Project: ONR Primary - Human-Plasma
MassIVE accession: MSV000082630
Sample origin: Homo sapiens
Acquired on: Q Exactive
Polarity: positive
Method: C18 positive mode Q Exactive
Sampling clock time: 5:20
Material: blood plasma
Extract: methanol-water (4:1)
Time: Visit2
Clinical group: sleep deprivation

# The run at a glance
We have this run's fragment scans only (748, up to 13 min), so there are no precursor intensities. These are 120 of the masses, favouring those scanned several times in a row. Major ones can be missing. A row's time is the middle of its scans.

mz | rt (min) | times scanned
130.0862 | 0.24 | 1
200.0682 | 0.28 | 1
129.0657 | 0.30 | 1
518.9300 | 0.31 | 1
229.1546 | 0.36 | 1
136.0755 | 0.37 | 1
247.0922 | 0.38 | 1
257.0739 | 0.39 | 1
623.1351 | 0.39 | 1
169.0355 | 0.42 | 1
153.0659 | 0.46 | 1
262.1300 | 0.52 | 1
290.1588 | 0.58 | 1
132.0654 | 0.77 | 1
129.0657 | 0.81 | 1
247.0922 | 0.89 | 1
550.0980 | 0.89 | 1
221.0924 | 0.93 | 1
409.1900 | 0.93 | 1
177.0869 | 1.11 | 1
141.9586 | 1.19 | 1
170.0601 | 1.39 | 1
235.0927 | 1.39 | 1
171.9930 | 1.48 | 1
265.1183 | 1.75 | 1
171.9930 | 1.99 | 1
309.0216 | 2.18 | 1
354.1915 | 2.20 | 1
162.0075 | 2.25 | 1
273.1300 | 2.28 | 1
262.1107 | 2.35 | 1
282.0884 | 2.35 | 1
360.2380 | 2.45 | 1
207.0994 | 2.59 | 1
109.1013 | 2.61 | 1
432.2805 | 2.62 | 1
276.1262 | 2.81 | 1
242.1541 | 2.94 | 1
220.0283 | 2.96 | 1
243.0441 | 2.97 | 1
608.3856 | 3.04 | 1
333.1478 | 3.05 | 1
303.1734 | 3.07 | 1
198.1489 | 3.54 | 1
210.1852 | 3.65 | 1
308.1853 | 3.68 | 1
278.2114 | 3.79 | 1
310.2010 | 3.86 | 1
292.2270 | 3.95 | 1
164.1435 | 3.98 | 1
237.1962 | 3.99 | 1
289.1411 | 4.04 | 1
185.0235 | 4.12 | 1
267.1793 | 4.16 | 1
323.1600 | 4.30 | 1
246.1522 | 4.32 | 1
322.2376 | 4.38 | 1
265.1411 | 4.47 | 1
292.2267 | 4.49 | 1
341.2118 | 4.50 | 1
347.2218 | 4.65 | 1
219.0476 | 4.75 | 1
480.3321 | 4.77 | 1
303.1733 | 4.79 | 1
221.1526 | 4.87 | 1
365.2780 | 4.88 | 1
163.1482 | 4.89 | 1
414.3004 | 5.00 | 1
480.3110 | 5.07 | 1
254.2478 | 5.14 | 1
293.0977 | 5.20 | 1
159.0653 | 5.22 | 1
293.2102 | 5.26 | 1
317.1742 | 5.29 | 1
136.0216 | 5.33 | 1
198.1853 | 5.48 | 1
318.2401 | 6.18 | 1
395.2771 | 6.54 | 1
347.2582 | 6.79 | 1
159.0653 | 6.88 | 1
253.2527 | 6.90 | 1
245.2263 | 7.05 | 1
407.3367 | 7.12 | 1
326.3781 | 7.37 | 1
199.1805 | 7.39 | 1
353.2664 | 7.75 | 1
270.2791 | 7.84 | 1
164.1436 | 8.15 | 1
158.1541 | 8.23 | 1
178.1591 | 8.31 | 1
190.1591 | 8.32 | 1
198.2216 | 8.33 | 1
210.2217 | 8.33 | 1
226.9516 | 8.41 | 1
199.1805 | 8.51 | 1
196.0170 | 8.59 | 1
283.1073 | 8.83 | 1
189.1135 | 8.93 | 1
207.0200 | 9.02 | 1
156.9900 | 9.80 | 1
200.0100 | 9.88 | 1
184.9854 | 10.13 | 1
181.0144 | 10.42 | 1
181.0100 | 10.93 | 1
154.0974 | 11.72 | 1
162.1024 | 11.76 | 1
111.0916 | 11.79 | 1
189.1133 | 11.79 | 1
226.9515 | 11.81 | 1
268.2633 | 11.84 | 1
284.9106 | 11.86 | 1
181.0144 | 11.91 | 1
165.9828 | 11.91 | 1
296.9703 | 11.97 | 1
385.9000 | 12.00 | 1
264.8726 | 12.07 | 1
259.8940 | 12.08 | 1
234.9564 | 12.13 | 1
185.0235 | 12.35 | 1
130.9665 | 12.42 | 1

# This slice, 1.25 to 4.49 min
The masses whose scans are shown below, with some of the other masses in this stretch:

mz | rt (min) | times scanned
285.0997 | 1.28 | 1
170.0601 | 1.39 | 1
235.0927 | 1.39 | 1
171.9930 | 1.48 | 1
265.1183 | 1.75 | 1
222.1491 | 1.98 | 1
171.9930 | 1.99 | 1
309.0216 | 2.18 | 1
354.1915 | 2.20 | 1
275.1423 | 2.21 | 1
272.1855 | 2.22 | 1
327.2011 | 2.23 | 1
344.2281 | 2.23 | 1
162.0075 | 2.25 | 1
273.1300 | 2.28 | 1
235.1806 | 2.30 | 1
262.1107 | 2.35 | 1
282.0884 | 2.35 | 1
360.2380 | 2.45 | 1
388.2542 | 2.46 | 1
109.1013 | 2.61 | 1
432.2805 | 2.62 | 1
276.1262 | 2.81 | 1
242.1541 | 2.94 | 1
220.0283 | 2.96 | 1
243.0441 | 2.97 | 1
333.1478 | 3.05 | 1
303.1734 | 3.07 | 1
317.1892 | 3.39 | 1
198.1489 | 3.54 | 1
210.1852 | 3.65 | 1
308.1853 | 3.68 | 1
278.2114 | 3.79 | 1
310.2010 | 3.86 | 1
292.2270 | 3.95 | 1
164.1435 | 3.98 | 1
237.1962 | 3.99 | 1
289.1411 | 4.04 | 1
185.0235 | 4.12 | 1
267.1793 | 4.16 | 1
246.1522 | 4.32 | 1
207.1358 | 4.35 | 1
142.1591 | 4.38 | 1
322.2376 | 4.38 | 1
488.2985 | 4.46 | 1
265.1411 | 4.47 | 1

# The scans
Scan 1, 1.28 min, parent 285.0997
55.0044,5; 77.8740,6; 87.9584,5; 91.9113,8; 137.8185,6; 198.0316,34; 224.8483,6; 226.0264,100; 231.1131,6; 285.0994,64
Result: Composition C14H18KN2O2+; not identified further. Confidence 0.92. Likely class: Carboxylic acids and derivatives. This ion alone may not settle the call.
Peaks: 285.0994: C14H18KN2O2+ precursor | 231.1131: C13H15N2O2+ (CH3K lost) | 226.0264: C11H9KNO2+ (C3H9N lost) | 198.0316: C10H9KNO+ (C4H9NO lost)

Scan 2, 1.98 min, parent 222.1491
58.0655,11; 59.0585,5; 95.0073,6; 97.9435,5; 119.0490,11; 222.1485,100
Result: Composition C13H20NO2+; not identified further. Confidence 0.98.
Peaks: 222.1485: C13H20NO2+ precursor | 119.0490: C8H7O+ | 58.0655: C3H8N+

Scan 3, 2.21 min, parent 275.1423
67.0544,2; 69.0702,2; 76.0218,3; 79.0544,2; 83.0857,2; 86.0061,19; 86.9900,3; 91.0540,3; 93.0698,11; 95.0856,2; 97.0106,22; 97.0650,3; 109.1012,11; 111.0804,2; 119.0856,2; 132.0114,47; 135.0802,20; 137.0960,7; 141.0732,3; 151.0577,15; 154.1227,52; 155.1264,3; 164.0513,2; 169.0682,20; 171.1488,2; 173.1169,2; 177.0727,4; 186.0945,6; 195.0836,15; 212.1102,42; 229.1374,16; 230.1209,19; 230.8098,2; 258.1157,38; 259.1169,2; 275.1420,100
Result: Likely formula C12H22N2O3S ([M+H]+, ion C12H23N2O3S+). Confidence 0.81. Likely class: Carboxylic acids and derivatives.
Candidates for C12H22N2O3S [M+H]+, with the chance of each: NC(=O)CCCCCCCC1NC(C(=O)O)CS1 (in silico) 0.13 | something else 0.87
Peaks: 275.1420: C12H23N2O3S+ precursor | 258.1157: C12H20NO3S+ (NH3 lost) | 230.1209: C11H20NO2S+ (CH3NO lost) | 229.1374: C11H21N2OS+ (CH2O2 lost) | 212.1102: C11H18NOS+ (CH5NO2 lost) | 195.0836: C11H15OS+ | 186.0945: C9H16NOS+ (C3H7NO2 lost) | 177.0727: C11H13S+ | 173.1169: C9H17O3+ | 171.1488: C9H19N2O+ | 169.0682: C9H13OS+ | 154.1227: C9H16NO+ | 151.0577: C9H11S+ | 141.0732: C8H13S+ | 137.0960: C9H13O+ | 135.0802: C9H11O+ | 132.0114: C4H6NO2S+ | 109.1012: C8H13+ | 97.0650: C6H9O+ | 97.0106: C5H5S+ | 93.0698: C7H9+ | 91.0540: C7H7+ | 86.9900: C3H3OS+ | 86.0061: C3H4NS+ | 76.0218: C2H6NS+ | 67.0544: C5H7+

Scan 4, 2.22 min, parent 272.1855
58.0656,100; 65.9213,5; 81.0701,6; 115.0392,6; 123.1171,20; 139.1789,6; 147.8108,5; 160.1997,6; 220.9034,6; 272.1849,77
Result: Likely formula C14H25NO4 ([M+H]+, ion C14H26NO4+). Confidence 0.95. Likely class: Fatty Acyls.
Candidates for C14H25NO4 [M+H]+, with the chance of each: COC(=O)CCC(=O)OC1CC(C)(C)NC(C)(C)C1 0.25 | CC1(C)CC(OC(=O)CCCC(=O)O)CC(C)(C)N1 0.23 | CC(CC(=O)OC1CC(C)(C)NC(C)(C)C1)C(=O)O 0.04 | something else 0.48
Peaks: 272.1849: C14H26NO4+ precursor | 123.1171: C9H15+ | 115.0392: C5H7O3+ | 81.0701: C6H9+ | 58.0656: C3H8N+

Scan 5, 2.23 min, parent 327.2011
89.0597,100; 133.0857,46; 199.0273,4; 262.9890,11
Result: Likely heptaethylene glycol, OCCOCCOCCOCCOCCOCCOCCO (C14H30O8, [M+H]+). Confidence 0.78. Likely class: Organooxygen compounds.
Candidates for C14H30O8 [M+H]+, with the chance of each: heptaethylene glycol, OCCOCCOCCOCCOCCOCCOCCO 0.78 | something else 0.22
Peaks: 133.0857: C6H13O3+ (piece *CCOCCOCCO) | 89.0597: C4H9O2+ (piece *CCOCCO)

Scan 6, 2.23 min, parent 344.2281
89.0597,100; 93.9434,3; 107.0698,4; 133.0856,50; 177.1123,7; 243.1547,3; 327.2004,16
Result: Appears at about the same time as scan 5, and the two masses fit one molecule, C14H30O8, as [M+H]+ there and [M+NH4]+ here. Best structure, with high confidence: heptaethylene glycol, OCCOCCOCCOCCOCCOCCOCCO (C14H30O8, [M+NH4]+). Confidence 0.95. Likely class: Organooxygen compounds.
Candidates for C14H30O8 [M+NH4]+, with the chance of each: heptaethylene glycol, OCCOCCOCCOCCOCCOCCOCCO 0.95 | something else 0.05
Peaks: 327.2004: C14H31O8+ (NH3 lost) | 177.1123: C8H17O4+ (piece *CCOCCOCCOCCO) | 133.0856: C6H13O3+ (piece *CCOCCOCCO) | 89.0597: C4H9O2+ (piece *CCOCCO)

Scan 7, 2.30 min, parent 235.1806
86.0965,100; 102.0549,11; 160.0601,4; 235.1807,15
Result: Likely formula C14H22N2O ([M+H]+, ion C14H23N2O+). Confidence 0.99. Likely class: Benzene and substituted derivatives.
Peaks: 235.1807: C14H23N2O+ precursor | 86.0965: C5H12N+

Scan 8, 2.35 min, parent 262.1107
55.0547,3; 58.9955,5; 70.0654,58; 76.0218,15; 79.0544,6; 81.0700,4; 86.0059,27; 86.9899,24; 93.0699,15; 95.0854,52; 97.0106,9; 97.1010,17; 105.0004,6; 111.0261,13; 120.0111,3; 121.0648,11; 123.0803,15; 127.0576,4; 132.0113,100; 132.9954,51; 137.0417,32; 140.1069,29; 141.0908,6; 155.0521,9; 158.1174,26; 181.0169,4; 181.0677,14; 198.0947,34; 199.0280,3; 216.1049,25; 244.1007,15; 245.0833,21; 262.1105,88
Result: Likely formula C11H19NO4S ([M+H]+, ion C11H20NO4S+). Confidence 0.88. Likely class: Carboxylic acids and derivatives.
Candidates for C11H19NO4S [M+H]+, with the chance of each: O=C(O)CCCCCCC1NC(C(=O)O)CS1 (in silico) 0.19 | something else 0.81
Peaks: 262.1105: C11H20NO4S+ precursor | 245.0833: C11H17O4S+ (NH3 lost) | 244.1007: C11H18NO3S+ (H2O lost) | 216.1049: C10H18NO2S+ (CH2O2 lost) | 198.0947: C10H16NOS+ (CH2O2 + H2O lost) | 181.0677: C10H13OS+ | 158.1174: C8H16NO2+ | 155.0521: C8H11OS+ | 141.0908: C8H13O2+ | 140.1069: C8H14NO+ | 137.0417: C8H9S+ | 132.9954: C4H5O3S+ | 132.0113: C4H6NO2S+ | 127.0576: C7H11S+ | 123.0803: C8H11O+ | 121.0648: C8H9O+ | 111.0261: C6H7S+ | 105.0004: C3H5O2S+ | 97.1010: C7H13+ | 97.0106: C5H5S+ | 95.0854: C7H11+ | 93.0699: C7H9+ | 86.9899: C3H3OS+ | 86.0059: C3H4NS+ | 81.0700: C6H9+ | 79.0544: C6H7+ | 76.0218: C2H6NS+ | 70.0654: C4H8N+ | 58.9955: C2H3S+

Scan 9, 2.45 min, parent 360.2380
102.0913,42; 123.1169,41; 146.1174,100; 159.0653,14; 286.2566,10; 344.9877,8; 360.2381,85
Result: Likely formula C18H33NO6 ([M+H]+, ion C18H34NO6+). Confidence 0.96.
Candidates for C18H33NO6 [M+H]+, with the chance of each: COC(=O)CCC(=O)OC1CC(C)(C)N(OCC(C)(C)O)C(C)(C)C1 0.04 | CC(C)(O)CON1C(C)(C)CC(OC(=O)CCCC(=O)O)CC1(C)C 0.03 | CC1(C)CC(O)CC(C)(C)N1CCOCCOC(=O)CCCC(=O)O (in silico) 0.03 | something else 0.90
Peaks: 360.2381: C18H34NO6+ precursor | 159.0653: C7H11O4+ | 146.1174: C7H16NO2+ | 123.1169: C9H15+ | 102.0913: C5H12NO+

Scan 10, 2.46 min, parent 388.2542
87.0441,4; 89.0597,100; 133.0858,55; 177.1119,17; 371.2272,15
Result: Best structure, with high confidence: Octaethylene glycol, OCCOCCOCCOCCOCCOCCOCCOCCO (C16H34O9, [M+NH4]+). Confidence 0.91. Likely class: Organooxygen compounds.
Candidates for C16H34O9 [M+NH4]+, with the chance of each: Octaethylene glycol, OCCOCCOCCOCCOCCOCCOCCOCCO 0.91 | something else 0.09
Peaks: 371.2272: C16H35O9+ (NH3 lost) | 177.1119: C8H17O4+ (piece *CCOCCOCCOCCO) | 133.0858: C6H13O3+ (piece *CCOCCOCCO) | 89.0597: C4H9O2+ (piece *CCOCCO)

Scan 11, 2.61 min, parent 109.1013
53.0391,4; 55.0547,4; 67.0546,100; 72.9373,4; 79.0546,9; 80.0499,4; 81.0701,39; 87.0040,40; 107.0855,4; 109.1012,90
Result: Composition C8H13+; not identified further. Confidence 1.00.
Peaks: 109.1012: C8H13+ precursor | 81.0701: C6H9+ (C2H4 lost) | 79.0546: C6H7+ (C2H6 lost) | 67.0546: C5H7+ (C3H6 lost) | 55.0547: C4H7+ (C4H6 lost) | 53.0391: C4H5+ (C4H8 lost)

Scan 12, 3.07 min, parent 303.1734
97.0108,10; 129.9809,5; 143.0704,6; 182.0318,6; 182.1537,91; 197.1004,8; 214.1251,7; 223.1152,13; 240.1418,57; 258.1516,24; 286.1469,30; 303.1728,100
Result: Tentative composition C14H27N2O3S+. Confidence 0.77. Likely class: Carboxylic acids and derivatives.
Peaks: 303.1728: C14H27N2O3S+ precursor | 286.1469: C14H24NO3S+ (NH3 lost) | 258.1516: C13H24NO2S+ (CH3NO lost) | 240.1418: C13H22NOS+ (CH5NO2 lost) | 223.1152: C13H19OS+ | 214.1251: C11H20NOS+ (C3H7NO2 lost) | 182.1537: C11H20NO+ | 143.0704: C7H11O3+ | 97.0108: C5H5S+

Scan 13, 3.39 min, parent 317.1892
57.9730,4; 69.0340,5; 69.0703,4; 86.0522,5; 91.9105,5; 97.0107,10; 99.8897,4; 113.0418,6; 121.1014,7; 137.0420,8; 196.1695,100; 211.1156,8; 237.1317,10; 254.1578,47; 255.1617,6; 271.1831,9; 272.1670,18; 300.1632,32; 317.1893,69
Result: Likely formula C15H28N2O3S ([M+H]+, ion C15H29N2O3S+). Confidence 0.75. Likely class: Carboxylic acids and derivatives.
Peaks: 317.1893: C15H29N2O3S+ precursor | 300.1632: C15H26NO3S+ (NH3 lost) | 272.1670: C14H26NO2S+ (CH3NO lost) | 271.1831: C14H27N2OS+ (CH2O2 lost) | 254.1578: C14H24NOS+ (CH5NO2 lost) | 237.1317: C14H21OS+ | 211.1156: C12H19OS+ | 196.1695: C12H22NO+ | 137.0420: C8H9S+ | 121.1014: C9H13+ | 113.0418: C6H9S+ | 97.0107: C5H5S+ | 69.0703: C5H9+ | 69.0340: C4H5O+

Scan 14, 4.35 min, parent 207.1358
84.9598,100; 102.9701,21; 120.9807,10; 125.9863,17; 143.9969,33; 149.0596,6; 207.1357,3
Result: Composition C11H20NaO2+; not identified further. This ion alone may not settle the call. Much of the strong signal is not assigned to this ion.

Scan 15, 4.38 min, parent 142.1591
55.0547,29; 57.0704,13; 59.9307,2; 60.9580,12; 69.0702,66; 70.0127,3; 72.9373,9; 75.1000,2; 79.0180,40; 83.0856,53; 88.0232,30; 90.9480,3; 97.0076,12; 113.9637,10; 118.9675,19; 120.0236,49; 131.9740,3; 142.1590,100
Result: Composition C9H20N+; not identified further.

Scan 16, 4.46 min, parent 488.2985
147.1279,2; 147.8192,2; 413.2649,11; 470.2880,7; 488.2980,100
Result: Likely formula C26H43NO6 ([M+Na]+, ion C26H43NNaO6+). Confidence 0.81. Likely class: Steroids and steroid derivatives.
Candidates for C26H43NO6 [M+Na]+, with the chance of each: CC(CCC(=O)NCC(=O)O)C1CCC2C3CC(O)C4CC(O)CCC4(C)C3CC(O)C12C 0.24 | CC(CCC(=O)NCC(=O)O)C1CCC2C3(O)CCC4CC(O)CCC4(C)C3CC(O)C12C 0.08 | glycohyocholic acid, CC(CCC(=O)NCC(=O)O)C1CCC2C3C(O)C(O)C4CC(O)CCC4(C)C3CCC12C 0.08 | glycocholic acid, CC(CCC(=O)NCC(=O)O)C1CCC2C3C(O)CC4CC(O)CCC4(C)C3CC(O)C12C 0.08 | something else 0.52
Peaks: 488.2980: C26H43NNaO6+ precursor | 470.2880: C26H41NNaO5+ (H2O lost) | 413.2649: C24H38NaO4+ (C2H5NO2 lost)

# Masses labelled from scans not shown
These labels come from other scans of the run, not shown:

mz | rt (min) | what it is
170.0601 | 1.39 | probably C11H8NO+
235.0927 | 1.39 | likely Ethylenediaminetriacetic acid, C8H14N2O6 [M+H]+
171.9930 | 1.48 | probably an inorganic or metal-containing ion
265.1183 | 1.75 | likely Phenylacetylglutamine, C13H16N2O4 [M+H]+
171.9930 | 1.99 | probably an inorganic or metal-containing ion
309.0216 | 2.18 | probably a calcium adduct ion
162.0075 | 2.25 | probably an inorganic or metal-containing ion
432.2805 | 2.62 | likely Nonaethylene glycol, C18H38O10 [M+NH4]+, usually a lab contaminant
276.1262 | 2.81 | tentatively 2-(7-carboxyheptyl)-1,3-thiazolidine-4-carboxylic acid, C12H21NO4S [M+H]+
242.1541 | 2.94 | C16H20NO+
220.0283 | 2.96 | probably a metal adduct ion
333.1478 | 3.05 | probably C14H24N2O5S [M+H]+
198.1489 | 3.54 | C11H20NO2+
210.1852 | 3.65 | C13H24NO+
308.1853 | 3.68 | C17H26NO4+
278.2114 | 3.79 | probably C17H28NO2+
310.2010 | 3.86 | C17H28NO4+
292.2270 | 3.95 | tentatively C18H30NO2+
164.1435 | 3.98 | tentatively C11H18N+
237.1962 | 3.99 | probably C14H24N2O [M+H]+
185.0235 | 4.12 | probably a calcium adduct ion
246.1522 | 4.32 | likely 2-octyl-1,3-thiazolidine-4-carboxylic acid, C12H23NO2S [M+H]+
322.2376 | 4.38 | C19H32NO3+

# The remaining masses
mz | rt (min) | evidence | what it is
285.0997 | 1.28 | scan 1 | probably C14H18KN2O2+
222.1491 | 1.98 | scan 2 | C13H20NO2+
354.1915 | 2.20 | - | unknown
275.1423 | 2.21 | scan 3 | probably C12H22N2O3S [M+H]+
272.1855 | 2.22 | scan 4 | probably C14H25NO4 [M+H]+
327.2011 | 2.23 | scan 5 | likely heptaethylene glycol, C14H30O8 [M+H]+, usually a lab contaminant
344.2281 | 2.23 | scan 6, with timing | probably [M+NH4]+ of the molecule that gives 327.2011 (likely heptaethylene glycol), usually a lab contaminant
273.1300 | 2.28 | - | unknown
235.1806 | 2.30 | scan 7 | probably C14H22N2O [M+H]+
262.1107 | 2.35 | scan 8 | probably C11H19NO4S [M+H]+
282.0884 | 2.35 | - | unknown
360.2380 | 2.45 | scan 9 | probably C18H33NO6 [M+H]+
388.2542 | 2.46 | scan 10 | Octaethylene glycol, C16H34O9 [M+NH4]+, usually a lab contaminant
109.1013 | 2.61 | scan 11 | C8H13+
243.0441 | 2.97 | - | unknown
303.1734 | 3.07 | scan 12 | tentatively C14H27N2O3S+
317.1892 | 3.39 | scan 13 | probably C15H28N2O3S [M+H]+
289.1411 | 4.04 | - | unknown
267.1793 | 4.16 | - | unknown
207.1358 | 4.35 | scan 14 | probably C11H20NaO2+ (the spectrum may be mixed)
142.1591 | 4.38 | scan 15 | probably C9H20N+
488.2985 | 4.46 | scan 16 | probably C26H43NO6 [M+Na]+
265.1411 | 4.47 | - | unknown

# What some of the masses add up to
- At 2.23 min, 2 masses probably come from one molecule, likely heptaethylene glycol (C14H30O8), usually a lab contaminant: 327.2011 [M+H]+ and 344.2281 [M+NH4]+.